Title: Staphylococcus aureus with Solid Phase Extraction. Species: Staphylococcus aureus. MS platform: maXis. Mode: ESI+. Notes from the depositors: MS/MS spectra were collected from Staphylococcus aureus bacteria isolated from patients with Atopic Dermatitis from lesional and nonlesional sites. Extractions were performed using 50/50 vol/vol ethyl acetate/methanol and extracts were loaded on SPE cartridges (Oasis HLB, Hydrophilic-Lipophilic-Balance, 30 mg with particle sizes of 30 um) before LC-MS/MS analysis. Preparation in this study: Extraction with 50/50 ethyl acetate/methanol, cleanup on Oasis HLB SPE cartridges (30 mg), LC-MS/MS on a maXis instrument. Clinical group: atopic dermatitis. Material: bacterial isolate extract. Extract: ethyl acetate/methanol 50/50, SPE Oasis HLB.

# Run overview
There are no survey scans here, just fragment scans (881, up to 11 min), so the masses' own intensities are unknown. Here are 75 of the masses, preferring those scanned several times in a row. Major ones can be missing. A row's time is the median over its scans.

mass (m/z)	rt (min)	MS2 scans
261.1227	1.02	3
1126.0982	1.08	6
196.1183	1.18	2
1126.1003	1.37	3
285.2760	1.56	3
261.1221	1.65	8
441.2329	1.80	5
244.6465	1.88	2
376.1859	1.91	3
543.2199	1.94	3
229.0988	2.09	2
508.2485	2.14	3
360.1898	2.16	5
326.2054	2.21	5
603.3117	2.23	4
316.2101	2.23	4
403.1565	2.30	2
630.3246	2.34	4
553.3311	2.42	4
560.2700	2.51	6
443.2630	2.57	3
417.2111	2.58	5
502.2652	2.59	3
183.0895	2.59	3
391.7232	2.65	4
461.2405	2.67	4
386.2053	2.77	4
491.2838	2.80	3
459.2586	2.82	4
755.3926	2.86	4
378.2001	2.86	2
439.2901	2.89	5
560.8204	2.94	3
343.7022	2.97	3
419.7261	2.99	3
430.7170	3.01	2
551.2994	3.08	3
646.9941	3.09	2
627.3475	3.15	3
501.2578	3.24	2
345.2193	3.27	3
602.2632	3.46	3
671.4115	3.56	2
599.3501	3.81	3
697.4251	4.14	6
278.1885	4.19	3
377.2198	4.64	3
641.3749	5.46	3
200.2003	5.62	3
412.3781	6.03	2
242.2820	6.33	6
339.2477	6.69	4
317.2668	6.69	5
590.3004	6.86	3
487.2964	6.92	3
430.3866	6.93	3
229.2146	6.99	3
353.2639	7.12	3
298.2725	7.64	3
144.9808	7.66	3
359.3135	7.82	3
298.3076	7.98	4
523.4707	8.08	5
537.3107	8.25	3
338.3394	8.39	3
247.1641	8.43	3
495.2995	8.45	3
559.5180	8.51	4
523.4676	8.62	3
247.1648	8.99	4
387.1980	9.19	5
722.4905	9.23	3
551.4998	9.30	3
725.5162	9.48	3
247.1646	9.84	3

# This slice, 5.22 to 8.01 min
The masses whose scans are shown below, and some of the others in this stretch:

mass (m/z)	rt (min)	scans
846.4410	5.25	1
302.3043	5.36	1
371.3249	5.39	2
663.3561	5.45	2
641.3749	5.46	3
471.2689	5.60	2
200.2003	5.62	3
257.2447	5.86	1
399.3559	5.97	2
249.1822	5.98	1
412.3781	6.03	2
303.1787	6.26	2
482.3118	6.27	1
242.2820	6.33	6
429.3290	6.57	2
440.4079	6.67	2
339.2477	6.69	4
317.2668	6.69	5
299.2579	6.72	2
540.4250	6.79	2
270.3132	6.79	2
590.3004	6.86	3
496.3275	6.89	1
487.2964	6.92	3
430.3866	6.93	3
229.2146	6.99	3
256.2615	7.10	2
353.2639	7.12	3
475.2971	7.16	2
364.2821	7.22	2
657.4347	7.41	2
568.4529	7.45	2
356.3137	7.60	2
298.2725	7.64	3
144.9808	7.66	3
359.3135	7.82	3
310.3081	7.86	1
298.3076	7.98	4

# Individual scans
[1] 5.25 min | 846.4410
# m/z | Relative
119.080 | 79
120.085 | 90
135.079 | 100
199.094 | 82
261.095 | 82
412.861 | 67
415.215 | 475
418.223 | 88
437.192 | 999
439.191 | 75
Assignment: Ion formula probably C48H64NO12+. This ion alone may not settle the call. (p = 0.74).
Peak assignments:
  m/z 135.079 C9H11O+
  m/z 199.094 C10H15O4+
  m/z 261.095 C11H17O7+
  m/z 415.215 C17H35O11+

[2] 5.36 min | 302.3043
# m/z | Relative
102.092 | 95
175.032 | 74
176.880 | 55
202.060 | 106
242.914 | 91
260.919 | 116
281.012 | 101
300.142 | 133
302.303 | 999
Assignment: Ion formula probably C18H40NO2+.

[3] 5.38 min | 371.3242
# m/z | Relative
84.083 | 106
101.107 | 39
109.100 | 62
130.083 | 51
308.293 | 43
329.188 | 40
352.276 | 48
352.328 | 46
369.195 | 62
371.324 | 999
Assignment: Ion formula probably C21H43N2O3+. A better scan would help confirm this.

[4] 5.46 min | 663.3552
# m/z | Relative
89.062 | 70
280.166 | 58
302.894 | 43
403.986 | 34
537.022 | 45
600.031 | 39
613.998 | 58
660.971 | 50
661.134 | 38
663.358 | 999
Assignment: Composition C30H56NaO14+; not identified further. This ion alone may not settle the call.

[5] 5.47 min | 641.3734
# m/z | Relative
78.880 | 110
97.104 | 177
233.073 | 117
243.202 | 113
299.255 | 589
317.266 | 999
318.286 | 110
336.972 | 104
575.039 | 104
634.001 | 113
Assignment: Ion formula probably C30H57O14+.
Peak assignments:
  m/z 299.255 C18H35O3+
  m/z 317.266 C18H37O4+

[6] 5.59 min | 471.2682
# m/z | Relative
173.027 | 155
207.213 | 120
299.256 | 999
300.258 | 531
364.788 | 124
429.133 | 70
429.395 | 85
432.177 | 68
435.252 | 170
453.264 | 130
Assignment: Likely the lipid LPG 15:0 (C21H43O9P, [M+H]+). (p = 0.85).
Peak assignments:
  m/z 299.256 C18H35O3+
  m/z 435.252 C21H40O7P+
  m/z 453.264 C21H42O8P+

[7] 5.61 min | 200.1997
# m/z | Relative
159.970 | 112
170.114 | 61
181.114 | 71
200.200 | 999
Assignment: Ion formula probably C12H26NO+.

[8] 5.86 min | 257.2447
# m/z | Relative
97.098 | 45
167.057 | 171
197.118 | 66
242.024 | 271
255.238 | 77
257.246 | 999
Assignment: Ion formula probably C16H33O2+. A better scan would help confirm this.

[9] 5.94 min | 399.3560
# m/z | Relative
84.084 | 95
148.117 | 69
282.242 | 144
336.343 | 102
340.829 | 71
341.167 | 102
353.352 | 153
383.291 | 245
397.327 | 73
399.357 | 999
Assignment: Ion formula probably C23H47N2O3+. A better scan would help confirm this.

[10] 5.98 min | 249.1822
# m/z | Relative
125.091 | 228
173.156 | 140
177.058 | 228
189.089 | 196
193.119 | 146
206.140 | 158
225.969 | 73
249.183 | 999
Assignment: Ion formula probably C16H25O2+. A better scan would help confirm this.

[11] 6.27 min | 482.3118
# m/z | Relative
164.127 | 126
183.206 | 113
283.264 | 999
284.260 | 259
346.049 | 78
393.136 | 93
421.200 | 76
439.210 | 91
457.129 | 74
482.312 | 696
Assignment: Small ions: 164.127 C7H18NO3+. Candidate ion formulas, none certain: C26H44NO7+ 0.17. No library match.

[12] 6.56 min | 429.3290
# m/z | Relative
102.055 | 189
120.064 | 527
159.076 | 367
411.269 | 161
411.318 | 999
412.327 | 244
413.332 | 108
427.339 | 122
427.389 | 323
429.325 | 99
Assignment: Ion formula probably C23H45N2O5+. A better scan would help confirm this. (p = 0.84).
Peak assignments:
  m/z 102.055 C4H8NO2+
  m/z 120.064 C4H10NO3+
  m/z 159.076 C6H11N2O3+
  m/z 411.318 C23H43N2O4+

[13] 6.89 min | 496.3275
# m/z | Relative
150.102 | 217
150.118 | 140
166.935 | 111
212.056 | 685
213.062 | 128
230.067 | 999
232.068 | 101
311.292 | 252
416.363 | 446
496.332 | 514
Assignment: C24H50NO7S+; most likely C24H49NO7S as [M+H]+. No structure assigned. A better scan would help confirm this. (p = 0.85).
Peak assignments:
  m/z 311.292 C20H39O2+
  m/z 496.332 C24H50NO7S+ precursor
Possible structures for C24H49NO7S [M+H]+ (probability):
  CCCCCCCCCCCCCCCCCC(=O)OCCN(CCO)CCOS(=O)(=O)O (in silico) (0.17)
  not listed (0.83)

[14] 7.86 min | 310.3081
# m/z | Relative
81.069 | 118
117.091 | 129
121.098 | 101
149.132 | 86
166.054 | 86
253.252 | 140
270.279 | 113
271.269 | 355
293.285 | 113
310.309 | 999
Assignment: Ion formula probably C20H40NO+. A better scan would help confirm this.

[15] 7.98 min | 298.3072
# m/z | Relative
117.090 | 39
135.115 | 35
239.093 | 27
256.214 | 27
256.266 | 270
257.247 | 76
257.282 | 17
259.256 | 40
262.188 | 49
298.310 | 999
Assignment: Composition C19H40NO+; not identified further. A better scan would help confirm this.

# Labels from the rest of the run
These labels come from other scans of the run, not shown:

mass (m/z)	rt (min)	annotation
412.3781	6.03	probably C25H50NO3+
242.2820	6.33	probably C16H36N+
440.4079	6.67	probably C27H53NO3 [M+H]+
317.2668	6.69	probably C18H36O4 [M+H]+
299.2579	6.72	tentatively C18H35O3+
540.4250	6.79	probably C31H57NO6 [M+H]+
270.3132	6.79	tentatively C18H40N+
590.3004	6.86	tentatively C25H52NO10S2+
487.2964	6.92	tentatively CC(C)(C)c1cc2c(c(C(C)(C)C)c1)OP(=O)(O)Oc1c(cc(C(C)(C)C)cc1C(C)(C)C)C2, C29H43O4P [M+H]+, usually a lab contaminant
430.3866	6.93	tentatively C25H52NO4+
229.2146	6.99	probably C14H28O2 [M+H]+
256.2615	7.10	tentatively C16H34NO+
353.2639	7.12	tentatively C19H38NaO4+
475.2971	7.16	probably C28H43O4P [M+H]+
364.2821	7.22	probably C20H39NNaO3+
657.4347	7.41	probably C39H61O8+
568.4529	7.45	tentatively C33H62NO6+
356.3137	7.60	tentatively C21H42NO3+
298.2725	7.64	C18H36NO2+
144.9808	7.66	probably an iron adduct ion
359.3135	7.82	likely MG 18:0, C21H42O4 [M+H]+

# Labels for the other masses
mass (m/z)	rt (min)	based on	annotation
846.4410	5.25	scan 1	tentatively C48H64NO12+
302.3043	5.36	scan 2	tentatively C18H40NO2+
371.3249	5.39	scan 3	tentatively C21H43N2O3+
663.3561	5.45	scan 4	probably C30H56NaO14+
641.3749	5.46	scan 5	tentatively C30H57O14+
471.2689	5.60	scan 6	likely LPG 15:0, C21H43O9P [M+H]+
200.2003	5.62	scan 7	tentatively C12H26NO+
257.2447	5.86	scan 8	tentatively C16H33O2+
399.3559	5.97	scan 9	tentatively C23H47N2O3+
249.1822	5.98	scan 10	tentatively C16H25O2+
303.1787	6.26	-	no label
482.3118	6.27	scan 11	no label
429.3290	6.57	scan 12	tentatively C23H45N2O5+
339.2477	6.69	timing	probably [M+Na]+ of the molecule that gives 317.2668 (C18H36O4)
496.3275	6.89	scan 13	probably C24H49NO7S [M+H]+
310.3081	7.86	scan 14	tentatively C20H40NO+
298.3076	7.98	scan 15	probably C19H40NO+

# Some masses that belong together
- At 6.69 min, 2 masses probably come from one molecule, C18H36O4: 317.2668 [M+H]+ and 339.2477 [M+Na]+.